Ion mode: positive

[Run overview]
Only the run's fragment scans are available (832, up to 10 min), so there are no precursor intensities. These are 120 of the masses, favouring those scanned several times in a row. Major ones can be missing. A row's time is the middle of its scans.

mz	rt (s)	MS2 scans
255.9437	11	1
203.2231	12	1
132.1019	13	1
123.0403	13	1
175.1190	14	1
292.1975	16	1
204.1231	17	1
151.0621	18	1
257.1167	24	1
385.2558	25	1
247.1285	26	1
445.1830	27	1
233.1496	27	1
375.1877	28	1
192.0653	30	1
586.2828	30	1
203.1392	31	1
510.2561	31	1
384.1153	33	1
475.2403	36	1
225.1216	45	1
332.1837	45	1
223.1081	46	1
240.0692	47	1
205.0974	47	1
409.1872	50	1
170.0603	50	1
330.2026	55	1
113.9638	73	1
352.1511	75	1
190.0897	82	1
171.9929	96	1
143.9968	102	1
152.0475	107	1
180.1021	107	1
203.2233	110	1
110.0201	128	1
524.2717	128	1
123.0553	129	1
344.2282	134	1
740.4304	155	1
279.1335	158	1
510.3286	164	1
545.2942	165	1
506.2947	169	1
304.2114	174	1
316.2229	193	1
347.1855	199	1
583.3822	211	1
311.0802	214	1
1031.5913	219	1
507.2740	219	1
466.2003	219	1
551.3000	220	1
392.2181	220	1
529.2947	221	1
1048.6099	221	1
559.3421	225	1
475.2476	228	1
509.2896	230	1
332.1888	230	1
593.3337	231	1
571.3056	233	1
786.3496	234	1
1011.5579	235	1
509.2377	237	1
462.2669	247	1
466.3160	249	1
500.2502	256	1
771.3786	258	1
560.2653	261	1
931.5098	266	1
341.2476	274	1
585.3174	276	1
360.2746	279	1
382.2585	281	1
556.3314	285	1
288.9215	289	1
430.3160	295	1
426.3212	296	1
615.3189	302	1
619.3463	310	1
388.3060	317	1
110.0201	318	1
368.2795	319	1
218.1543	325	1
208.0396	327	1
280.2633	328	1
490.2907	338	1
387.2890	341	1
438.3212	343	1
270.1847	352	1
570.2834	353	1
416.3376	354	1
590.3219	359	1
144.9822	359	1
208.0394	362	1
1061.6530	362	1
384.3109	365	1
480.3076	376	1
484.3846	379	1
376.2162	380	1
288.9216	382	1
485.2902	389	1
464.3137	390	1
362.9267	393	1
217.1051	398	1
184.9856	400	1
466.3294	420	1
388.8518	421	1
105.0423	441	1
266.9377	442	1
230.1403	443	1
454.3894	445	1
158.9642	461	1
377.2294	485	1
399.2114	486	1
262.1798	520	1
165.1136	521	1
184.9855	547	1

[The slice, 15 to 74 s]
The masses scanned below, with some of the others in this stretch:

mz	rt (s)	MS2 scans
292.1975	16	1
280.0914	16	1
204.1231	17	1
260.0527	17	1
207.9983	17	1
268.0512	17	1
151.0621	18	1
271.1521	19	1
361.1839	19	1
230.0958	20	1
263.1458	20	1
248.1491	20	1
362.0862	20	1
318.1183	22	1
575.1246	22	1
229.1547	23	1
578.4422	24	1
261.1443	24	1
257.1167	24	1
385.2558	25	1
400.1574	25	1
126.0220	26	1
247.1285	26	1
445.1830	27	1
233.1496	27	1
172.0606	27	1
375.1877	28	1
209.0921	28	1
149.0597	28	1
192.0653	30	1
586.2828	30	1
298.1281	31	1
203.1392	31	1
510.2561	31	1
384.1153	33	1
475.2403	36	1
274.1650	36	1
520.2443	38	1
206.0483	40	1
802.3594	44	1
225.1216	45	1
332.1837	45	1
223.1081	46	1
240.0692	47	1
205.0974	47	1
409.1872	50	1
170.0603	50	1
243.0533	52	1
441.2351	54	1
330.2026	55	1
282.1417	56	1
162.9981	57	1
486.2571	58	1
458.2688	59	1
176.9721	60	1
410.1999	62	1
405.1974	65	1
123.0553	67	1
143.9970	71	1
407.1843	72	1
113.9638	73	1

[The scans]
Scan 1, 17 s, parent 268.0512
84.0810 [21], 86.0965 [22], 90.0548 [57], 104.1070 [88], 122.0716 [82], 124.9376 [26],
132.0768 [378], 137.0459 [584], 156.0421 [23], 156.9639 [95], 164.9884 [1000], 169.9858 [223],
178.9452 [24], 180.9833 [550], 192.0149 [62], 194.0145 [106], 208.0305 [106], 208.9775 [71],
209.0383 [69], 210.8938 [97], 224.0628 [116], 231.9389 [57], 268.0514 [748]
Likely Ergothioneine, C[N+](C)(C)C(Cc1cnc([S-])[nH]1)C(=O)O (C9H15N3O2S, [M+K]+). Class: Carboxylic acids and derivatives. This ion alone may not settle the call.
Annotated peaks: 90.0548 C3H8NO2+; 104.1070 C5H14NO+ choline; 122.0716 C6H8N3+; 132.0768 C4H10N3O2+; 164.9884 C5H6KN2S+; 180.9833 C5H6KN2OS+ (loss of C4H9NO); 194.0145 C6H9KN3S+ (loss of C3H6O2); 208.0305 C7H11KN3S+ (loss of C2H4O2); 208.9775 C6H6KN2O2S+ (loss of C3H9N); 224.0628 C8H15KN3S+ (loss of CO2); 268.0514 precursor

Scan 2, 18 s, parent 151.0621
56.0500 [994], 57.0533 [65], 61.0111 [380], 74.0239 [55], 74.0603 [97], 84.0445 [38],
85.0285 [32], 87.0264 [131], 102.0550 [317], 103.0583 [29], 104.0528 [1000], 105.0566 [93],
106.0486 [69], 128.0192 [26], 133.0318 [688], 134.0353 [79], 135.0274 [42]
Likely Methionine, CSCCC(N)C(=O)O (C5H11NO2S, [M+H]+). Class: Carboxylic acids and derivatives. What was isolated is the M+1 isotope of that ion.

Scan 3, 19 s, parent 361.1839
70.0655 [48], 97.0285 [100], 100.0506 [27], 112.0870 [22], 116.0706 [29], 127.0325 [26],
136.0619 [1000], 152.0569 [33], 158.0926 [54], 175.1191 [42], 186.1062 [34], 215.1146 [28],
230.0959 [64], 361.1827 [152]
Ion C13H25N6O6+, likely [M+H]+ of C13H24N6O6; structure open. A better scan would help confirm this.
Annotated peaks: 70.0655 C4H8N+; 97.0285 C5H5O2+; 136.0619 C5H6N5+; 158.0926 C6H12N3O2+; 175.1191 C6H15N4O2+; 361.1827 precursor

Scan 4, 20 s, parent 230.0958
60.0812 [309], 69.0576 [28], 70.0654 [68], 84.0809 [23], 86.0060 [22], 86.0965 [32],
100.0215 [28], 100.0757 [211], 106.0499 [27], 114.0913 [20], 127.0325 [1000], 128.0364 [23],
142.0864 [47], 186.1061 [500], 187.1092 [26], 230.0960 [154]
Appears at about the same time as scan 1, and the two masses fit one molecule, C9H15N3O2S, as [M+K]+ there and [M+H]+ here. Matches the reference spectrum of Ergothioneine. Formula C9H15N3O2S, ion [M+H]+, structure c1[nH]c(=S)[nH]c1CC(C(=O)[O-])[N+](C)(C)C. Class: Carboxylic acids and derivatives.
Annotated peaks: 60.0812 C3H10N+ protonated trimethylamine; 86.0060 C3H4NS+; 100.0215 C4H6NS+; 127.0325 C5H7N2S+; 186.1061 C8H16N3S+ (loss of CO2); 230.0960 precursor

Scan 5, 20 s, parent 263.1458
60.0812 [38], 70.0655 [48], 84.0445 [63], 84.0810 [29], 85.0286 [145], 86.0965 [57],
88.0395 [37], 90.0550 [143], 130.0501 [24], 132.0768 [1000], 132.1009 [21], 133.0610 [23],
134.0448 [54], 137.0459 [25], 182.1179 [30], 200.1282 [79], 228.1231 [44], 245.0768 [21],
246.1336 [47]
Best ion formula, uncertain: C8H19N6O4+. Class: Carboxylic acids and derivatives.
Annotated peaks: 70.0655 C4H8N+; 84.0445 C4H6NO+; 85.0286 C4H5O2+; 86.0965 C5H12N+; 90.0550 C3H8NO2+; 132.0768 C4H10N3O2+; 134.0448 C4H8NO4+

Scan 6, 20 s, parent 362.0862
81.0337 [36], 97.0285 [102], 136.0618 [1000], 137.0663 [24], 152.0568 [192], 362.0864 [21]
Best ion formula, uncertain: C11H17N5O7P+.
Annotated peaks: 97.0285 C5H5O2+; 136.0618 C5H6N5+; 152.0568 C5H6N5O+; 362.0864 precursor

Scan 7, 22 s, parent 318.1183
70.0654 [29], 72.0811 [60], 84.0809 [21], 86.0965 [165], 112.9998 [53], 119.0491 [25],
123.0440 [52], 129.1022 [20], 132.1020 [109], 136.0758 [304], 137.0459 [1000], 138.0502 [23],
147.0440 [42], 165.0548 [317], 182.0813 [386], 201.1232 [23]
Fragments with one fitting formula: 137.0459 C5H5N4O+, 136.0758 C8H10NO+, 132.1020 C6H14NO2+, 123.0440 C7H7O2+, 86.0965 C5H12N+, 72.0811 C4H10N+. Often a marker: 136.0758 (tyrosine immonium), 86.0965 (leucine or isoleucine immonium); isomers are possible. Candidate ion formulas, none certain: C14H24NO3S2+ 0.10.

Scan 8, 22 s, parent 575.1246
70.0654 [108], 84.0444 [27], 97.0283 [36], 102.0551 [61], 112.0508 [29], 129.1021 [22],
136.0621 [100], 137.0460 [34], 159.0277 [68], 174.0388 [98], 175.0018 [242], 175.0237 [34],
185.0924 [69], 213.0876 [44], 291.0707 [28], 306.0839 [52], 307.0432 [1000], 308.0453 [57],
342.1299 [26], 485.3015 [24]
Fragments with one fitting formula: 136.0621 C5H6N5+, 102.0551 C4H8NO2+, 70.0654 C4H8N+.

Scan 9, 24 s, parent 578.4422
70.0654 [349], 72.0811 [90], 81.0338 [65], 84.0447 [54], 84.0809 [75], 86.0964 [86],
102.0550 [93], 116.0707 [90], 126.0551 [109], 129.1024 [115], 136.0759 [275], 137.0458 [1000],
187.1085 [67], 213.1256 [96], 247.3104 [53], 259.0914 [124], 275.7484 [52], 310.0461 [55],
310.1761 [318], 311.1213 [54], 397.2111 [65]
Fragments with one fitting formula: 137.0458 C5H5N4O+, 136.0759 C8H10NO+, 129.1024 C6H13N2O+, 126.0551 C6H8NO2+, 116.0707 C5H10NO2+, 102.0550 C4H8NO2+, 86.0964 C5H12N+, 84.0809 C5H10N+, 84.0447 C4H6NO+, 81.0338 C5H5O+, 72.0811 C4H10N+, 70.0654 C4H8N+. Often a marker: 136.0759 (tyrosine immonium), 70.0654 (proline immonium); isomers are possible.

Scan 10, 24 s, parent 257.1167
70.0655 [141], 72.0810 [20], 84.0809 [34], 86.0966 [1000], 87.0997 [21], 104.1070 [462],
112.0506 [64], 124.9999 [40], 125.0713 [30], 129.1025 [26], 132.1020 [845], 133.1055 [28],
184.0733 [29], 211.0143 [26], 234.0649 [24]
Fragments with one fitting formula: 132.1020 C6H14NO2+, 112.0506 C4H6N3O+, 104.1070 C5H14NO+, 86.0966 C5H12N+, 70.0655 C4H8N+. Often a marker: 104.1070 (choline); isomers are possible. Candidate ion formulas, none certain: C8H21N2O5S+ 0.13.

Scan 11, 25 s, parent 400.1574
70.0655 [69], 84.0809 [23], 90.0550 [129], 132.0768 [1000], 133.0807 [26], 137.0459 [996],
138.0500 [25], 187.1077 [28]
Fragments with one fitting formula: 137.0459 C5H5N4O+, 90.0550 C3H8NO2+, 70.0655 C4H8N+.

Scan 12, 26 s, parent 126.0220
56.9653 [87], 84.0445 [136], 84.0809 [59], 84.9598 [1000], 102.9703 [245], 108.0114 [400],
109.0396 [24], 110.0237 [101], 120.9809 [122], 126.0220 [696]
Taurine, NCCS(=O)(=O)O; C2H7NO3S, [M+H]+. No standard was run. Much of the strong signal is not assigned to this ion.

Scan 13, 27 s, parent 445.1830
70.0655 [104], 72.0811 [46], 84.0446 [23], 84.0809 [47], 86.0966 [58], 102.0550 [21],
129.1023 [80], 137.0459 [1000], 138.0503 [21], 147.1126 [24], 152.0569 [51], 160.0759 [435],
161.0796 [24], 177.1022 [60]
Fragments with one fitting formula: 137.0459 C5H5N4O+, 129.1023 C6H13N2O+, 86.0966 C5H12N+, 70.0655 C4H8N+. Candidate ion formulas, none certain: C20H25N6O6+ 0.32.

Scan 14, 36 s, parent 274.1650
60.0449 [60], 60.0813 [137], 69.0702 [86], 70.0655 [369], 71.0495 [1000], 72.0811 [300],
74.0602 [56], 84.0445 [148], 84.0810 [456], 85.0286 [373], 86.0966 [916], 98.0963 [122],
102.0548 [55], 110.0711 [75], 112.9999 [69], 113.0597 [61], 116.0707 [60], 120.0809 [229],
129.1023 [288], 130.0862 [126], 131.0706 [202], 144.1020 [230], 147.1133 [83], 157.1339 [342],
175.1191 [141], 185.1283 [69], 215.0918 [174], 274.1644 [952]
Likely the lipid CAR 6:1;O (C13H23NO5, [M+H]+).
Annotated peaks: 60.0449 C2H6NO+; 60.0813 C3H10N+; 69.0702 C5H9+; 70.0655 C4H8N+; 71.0495 C4H7O+; 72.0811 C4H10N+; 74.0602 C3H8NO+; 84.0445 C4H6NO+; 84.0810 C5H10N+; 85.0286 C4H5O2+; 86.0966 C5H12N+; 98.0963 C6H12N+; 102.0548 C4H8NO2+; 113.0597 C6H9O2+; 116.0707 C5H10NO2+; 120.0809 C8H10N+; 130.0862 C6H12NO2+; 131.0706 C6H11O3+; 144.1020 C7H14NO2+; 215.0918 C10H15O5+ (loss of C3H9N); 274.1644 precursor

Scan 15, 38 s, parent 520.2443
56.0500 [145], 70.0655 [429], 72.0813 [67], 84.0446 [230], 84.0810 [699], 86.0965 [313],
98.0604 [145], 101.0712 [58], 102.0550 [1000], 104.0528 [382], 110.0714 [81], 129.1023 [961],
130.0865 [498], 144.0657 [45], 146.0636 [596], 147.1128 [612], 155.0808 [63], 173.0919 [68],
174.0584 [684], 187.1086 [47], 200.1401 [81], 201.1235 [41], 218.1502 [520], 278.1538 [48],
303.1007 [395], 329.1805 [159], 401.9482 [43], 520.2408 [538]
Fragments with one fitting formula: 173.0919 C7H13N2O3+, 147.1128 C6H15N2O2+, 130.0865 C6H12NO2+, 129.1023 C6H13N2O+, 110.0714 C5H8N3+, 102.0550 C4H8NO2+, 101.0712 C4H9N2O+, 98.0604 C5H8NO+, 86.0965 C5H12N+, 84.0810 C5H10N+, 84.0446 C4H6NO+, 72.0813 C4H10N+, 70.0655 C4H8N+, 56.0500 C3H6N+. Often a marker: 86.0965 (leucine or isoleucine immonium), 84.0810 (lysine or pipecolate immonium), 84.0446 (glutamate or glutamine fragment); isomers are possible.

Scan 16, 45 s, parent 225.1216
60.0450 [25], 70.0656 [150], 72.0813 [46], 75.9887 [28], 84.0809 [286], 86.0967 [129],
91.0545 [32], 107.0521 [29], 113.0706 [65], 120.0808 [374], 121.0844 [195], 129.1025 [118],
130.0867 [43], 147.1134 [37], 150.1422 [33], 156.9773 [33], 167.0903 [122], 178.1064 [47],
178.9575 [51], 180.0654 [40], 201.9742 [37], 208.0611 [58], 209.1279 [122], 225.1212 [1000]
Best ion formula, uncertain: C9H18N2NaO3+. This ion alone may not settle the call.
Annotated peaks: 60.0450 C2H6NO+; 70.0656 C4H8N+; 72.0813 C4H10N+; 84.0809 C5H10N+; 86.0967 C5H12N+; 91.0545 C7H7+; 113.0706 C5H9N2O+; 120.0808 C8H10N+; 129.1025 C6H13N2O+ (loss of C3H5NaO2); 130.0867 C6H12NO2+ (loss of C3H6NNaO); 147.1134 C6H15N2O2+ (loss of C3H3NaO); 225.1212 precursor

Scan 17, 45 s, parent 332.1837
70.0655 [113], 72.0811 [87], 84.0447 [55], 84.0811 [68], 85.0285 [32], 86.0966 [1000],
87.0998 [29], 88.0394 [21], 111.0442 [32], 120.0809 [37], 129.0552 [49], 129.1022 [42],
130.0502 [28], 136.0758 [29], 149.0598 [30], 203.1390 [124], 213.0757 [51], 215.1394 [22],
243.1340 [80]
Best ion formula, uncertain: C14H26N3O6+.
Annotated peaks: 70.0655 C4H8N+; 72.0811 C4H10N+; 84.0447 C4H6NO+; 84.0811 C5H10N+; 86.0966 C5H12N+; 129.0552 C6H9O3+; 129.1022 C6H13N2O+; 203.1390 C9H19N2O3+; 213.0757 C10H13O5+; 243.1340 C11H19N2O4+ (loss of C3H7NO2)

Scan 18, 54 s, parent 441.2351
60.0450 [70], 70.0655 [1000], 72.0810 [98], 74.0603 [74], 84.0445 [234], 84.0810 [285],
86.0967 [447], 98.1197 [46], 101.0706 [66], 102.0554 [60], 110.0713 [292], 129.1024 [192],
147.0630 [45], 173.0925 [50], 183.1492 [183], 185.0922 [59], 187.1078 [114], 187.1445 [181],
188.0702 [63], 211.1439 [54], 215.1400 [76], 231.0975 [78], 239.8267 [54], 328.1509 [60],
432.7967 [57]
Best ion formula, uncertain: C20H33N4O7+. This ion alone may not settle the call.
Annotated peaks: 60.0450 C2H6NO+; 70.0655 C4H8N+; 72.0810 C4H10N+; 74.0603 C3H8NO+; 84.0445 C4H6NO+; 84.0810 C5H10N+; 86.0967 C5H12N+; 101.0706 C4H9N2O+; 102.0554 C4H8NO2+; 110.0713 C5H8N3+; 129.1024 C6H13N2O+; 173.0925 C7H13N2O3+; 183.1492 C10H19N2O+; 185.0922 C8H13N2O3+; 187.1078 C8H15N2O3+; 187.1445 C9H19N2O2+; 188.0702 C11H10NO2+; 211.1439 C11H19N2O2+; 215.1400 C10H19N2O3+; 231.0975 C9H15N2O5+; 328.1509 C14H22N3O6+

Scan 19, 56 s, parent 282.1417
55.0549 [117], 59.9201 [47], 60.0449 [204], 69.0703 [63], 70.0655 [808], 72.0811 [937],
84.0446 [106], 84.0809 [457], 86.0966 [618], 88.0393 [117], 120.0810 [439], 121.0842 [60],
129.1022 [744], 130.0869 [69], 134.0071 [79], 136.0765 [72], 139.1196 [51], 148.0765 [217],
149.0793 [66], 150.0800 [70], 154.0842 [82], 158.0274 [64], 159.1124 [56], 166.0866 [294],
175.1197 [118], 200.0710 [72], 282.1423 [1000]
Best ion formula, uncertain: C11H21N3NaO4+. This ion alone may not settle the call.
Annotated peaks: 55.0549 C4H7+; 60.0449 C2H6NO+; 69.0703 C5H9+; 70.0655 C4H8N+; 72.0811 C4H10N+; 84.0446 C4H6NO+; 84.0809 C5H10N+; 86.0966 C5H12N+; 88.0393 C3H6NO2+; 120.0810 C8H10N+; 129.1022 C6H13N2O+; 130.0869 C6H12NO2+; 136.0765 C8H10NO+; 148.0765 C9H10NO+; 154.0842 C6H13NNaO2+; 159.1124 C7H15N2O2+; 166.0866 C9H12NO2+; 282.1423 precursor

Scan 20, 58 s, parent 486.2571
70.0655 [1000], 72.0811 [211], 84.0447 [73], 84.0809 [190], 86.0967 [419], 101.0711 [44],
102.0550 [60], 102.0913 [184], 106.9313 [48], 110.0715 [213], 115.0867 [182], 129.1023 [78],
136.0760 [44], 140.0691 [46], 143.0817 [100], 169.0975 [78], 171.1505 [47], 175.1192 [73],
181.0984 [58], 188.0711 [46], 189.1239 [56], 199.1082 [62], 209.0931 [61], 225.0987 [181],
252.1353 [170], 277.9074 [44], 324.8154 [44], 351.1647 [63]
Fragments with one fitting formula: 169.0975 C8H13N2O2+, 143.0817 C6H11N2O2+, 129.1023 C6H13N2O+, 115.0867 C5H11N2O+, 110.0715 C5H8N3+, 102.0913 C5H12NO+, 102.0550 C4H8NO2+, 86.0967 C5H12N+, 84.0809 C5H10N+, 84.0447 C4H6NO+, 72.0811 C4H10N+, 70.0655 C4H8N+. Often a marker: 110.0715 (histidine immonium), 86.0967 (leucine or isoleucine immonium), 84.0809 (lysine or pipecolate immonium); isomers are possible.

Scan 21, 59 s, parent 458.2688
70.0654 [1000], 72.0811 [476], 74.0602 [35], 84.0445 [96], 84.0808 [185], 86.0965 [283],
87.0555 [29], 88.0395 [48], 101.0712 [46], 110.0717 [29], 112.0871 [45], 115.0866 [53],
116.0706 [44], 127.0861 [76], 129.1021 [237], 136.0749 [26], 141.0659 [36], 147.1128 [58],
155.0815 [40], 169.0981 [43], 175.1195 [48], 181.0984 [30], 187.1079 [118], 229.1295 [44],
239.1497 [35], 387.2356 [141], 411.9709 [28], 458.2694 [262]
Fragments with one fitting formula: 147.1128 C6H15N2O2+, 129.1021 C6H13N2O+, 115.0866 C5H11N2O+, 86.0965 C5H12N+, 84.0808 C5H10N+, 84.0445 C4H6NO+, 72.0811 C4H10N+, 70.0654 C4H8N+. Often a marker: 86.0965 (leucine or isoleucine immonium), 84.0808 (lysine or pipecolate immonium), 70.0654 (proline immonium); isomers are possible. Candidate ion formulas, none certain: C22H40N3O5S+ 0.30.

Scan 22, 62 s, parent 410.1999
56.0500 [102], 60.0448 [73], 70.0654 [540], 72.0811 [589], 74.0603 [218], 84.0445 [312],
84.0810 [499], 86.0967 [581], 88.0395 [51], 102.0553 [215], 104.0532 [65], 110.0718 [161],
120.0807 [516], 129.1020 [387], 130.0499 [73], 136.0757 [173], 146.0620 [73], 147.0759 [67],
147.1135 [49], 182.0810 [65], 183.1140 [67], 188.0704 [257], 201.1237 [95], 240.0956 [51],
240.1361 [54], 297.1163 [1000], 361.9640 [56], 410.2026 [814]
Best ion formula, uncertain: C16H29N5NaO6+. This ion alone may not settle the call.
Annotated peaks: 56.0500 C3H6N+; 60.0448 C2H6NO+; 70.0654 C4H8N+; 72.0811 C4H10N+; 74.0603 C3H8NO+; 84.0445 C4H6NO+; 84.0810 C5H10N+; 86.0967 C5H12N+; 88.0395 C3H6NO2+; 102.0553 C4H8NO2+; 110.0718 C5H8N3+; 120.0807 C8H10N+; 129.1020 C6H13N2O+; 130.0499 C5H8NO3+; 136.0757 C8H10NO+; 147.0759 C5H11N2O3+; 147.1135 C6H15N2O2+; 182.0810 C9H12NO3+; 188.0704 C11H10NO2+; 201.1237 C9H17N2O3+; 240.0956 C8H15N3NaO4+; 240.1361 C14H19NNaO+; 297.1163 C10H18N4NaO5+; 410.2026 precursor

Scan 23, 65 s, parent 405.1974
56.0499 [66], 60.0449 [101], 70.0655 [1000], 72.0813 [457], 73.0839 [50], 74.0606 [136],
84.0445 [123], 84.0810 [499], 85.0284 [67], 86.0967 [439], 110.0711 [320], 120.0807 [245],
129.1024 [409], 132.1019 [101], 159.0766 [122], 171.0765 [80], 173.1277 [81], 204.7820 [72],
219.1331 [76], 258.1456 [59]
Ion C16H29N4O8+, likely [M+H]+ of C16H28N4O8; structure open. Class: Polypeptides.
Annotated peaks: 56.0499 C3H6N+; 60.0449 C2H6NO+; 70.0655 C4H8N+; 72.0813 C4H10N+; 74.0606 C3H8NO+; 84.0445 C4H6NO+; 84.0810 C5H10N+; 85.0284 C4H5O2+; 86.0967 C5H12N+; 110.0711 C5H8N3+; 120.0807 C8H10N+; 129.1024 C6H13N2O+; 132.1019 C6H14NO2+; 159.0766 C6H11N2O3+; 171.0765 C7H11N2O3+; 173.1277 C8H17N2O2+; 258.1456 C11H20N3O4+

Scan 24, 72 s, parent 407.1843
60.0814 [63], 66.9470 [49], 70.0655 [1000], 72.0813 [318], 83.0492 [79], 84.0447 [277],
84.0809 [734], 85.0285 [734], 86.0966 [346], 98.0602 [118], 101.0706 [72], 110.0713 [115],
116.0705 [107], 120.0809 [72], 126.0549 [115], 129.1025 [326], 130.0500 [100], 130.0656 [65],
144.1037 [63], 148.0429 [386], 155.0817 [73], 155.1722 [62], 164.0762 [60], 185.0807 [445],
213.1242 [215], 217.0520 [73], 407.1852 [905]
Fragments with one fitting formula: 155.0817 C7H11N2O2+, 130.0656 C9H8N+, 130.0500 C5H8NO3+, 129.1025 C6H13N2O+, 126.0549 C6H8NO2+, 120.0809 C8H10N+, 116.0705 C5H10NO2+, 110.0713 C5H8N3+, 101.0706 C4H9N2O+, 98.0602 C5H8NO+, 86.0966 C5H12N+, 85.0285 C4H5O2+, 84.0809 C5H10N+, 84.0447 C4H6NO+, 83.0492 C5H7O+, 72.0813 C4H10N+, 70.0655 C4H8N+, 60.0814 C3H10N+. Often a marker: 86.0966 (leucine or isoleucine immonium), 85.0285 (the acylcarnitine marker), 84.0809 (lysine or pipecolate immonium); isomers are possible. Candidate ion formulas, none certain: C17H31N2O7S+ 0.14.

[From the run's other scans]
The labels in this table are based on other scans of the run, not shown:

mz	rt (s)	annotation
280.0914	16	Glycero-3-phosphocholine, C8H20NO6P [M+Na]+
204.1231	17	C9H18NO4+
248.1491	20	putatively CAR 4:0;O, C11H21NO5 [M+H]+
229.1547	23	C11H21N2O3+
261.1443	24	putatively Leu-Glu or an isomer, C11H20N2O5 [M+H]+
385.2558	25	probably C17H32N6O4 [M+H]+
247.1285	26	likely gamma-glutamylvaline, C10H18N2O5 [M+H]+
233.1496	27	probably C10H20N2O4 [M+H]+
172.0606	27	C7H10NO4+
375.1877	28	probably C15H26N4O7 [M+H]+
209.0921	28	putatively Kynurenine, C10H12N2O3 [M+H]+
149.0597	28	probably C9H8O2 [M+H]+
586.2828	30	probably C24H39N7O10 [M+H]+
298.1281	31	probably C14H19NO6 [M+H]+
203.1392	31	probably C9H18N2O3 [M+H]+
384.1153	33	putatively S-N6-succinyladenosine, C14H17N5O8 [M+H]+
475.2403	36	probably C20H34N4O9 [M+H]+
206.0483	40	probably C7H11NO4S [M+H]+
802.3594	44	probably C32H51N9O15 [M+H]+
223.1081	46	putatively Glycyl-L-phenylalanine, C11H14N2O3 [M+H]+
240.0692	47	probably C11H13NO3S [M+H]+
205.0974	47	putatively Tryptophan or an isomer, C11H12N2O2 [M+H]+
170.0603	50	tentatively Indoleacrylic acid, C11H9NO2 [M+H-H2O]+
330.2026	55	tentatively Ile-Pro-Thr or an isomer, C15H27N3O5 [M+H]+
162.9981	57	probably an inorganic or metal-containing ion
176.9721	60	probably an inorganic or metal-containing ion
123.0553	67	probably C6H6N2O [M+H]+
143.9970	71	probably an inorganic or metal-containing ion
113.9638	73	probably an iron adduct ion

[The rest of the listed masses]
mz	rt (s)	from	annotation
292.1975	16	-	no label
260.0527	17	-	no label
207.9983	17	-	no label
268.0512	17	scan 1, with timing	probably [M+K]+ of the molecule that gives 230.0958 (putatively Ergothioneine)
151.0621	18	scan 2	perhaps an isotope peak of C5H12NO2S+
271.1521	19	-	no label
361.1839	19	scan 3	probably C13H24N6O6 [M+H]+
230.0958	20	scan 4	putatively Ergothioneine, C9H15N3O2S [M+H]+
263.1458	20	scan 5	tentatively C8H19N6O4+
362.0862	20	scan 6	tentatively C11H17N5O7P+
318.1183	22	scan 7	no label
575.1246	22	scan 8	no label
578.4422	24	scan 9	no label
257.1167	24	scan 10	no label
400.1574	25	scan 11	no label
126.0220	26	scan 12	likely Taurine, C2H7NO3S [M+H]+ (the spectrum may be mixed)
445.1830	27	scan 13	no label
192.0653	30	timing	probably [M+H-NH3]+ of the molecule that gives 209.0921 (putatively Kynurenine)
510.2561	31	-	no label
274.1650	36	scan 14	likely CAR 6:1;O, C13H23NO5 [M+H]+
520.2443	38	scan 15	no label
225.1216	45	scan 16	tentatively C9H18N2NaO3+
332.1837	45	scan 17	tentatively C14H26N3O6+
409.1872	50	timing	probably [2M+H]+ of the molecule that gives 205.0974 (putatively Tryptophan or an isomer)
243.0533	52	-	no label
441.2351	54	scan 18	tentatively C20H33N4O7+
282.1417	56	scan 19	tentatively C11H21N3NaO4+
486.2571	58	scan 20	no label
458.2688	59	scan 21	no label
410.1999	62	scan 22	tentatively C16H29N5NaO6+
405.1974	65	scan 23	probably C16H28N4O8 [M+H]+
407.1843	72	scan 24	no label

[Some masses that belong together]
- At 20 s, 2 masses probably come from one molecule, putatively Ergothioneine (C9H15N3O2S): 230.0958 [M+H]+ and 268.0512 [M+K]+.
- At 28 s, 2 masses probably come from one molecule, putatively Kynurenine (C10H12N2O3): 209.0921 [M+H]+ and 192.0653 [M+H-NH3]+.
- At 47 s, 2 masses probably come from one molecule, putatively Tryptophan or an isomer (C11H12N2O2): 205.0974 [M+H]+ and 409.1872 [2M+H]+.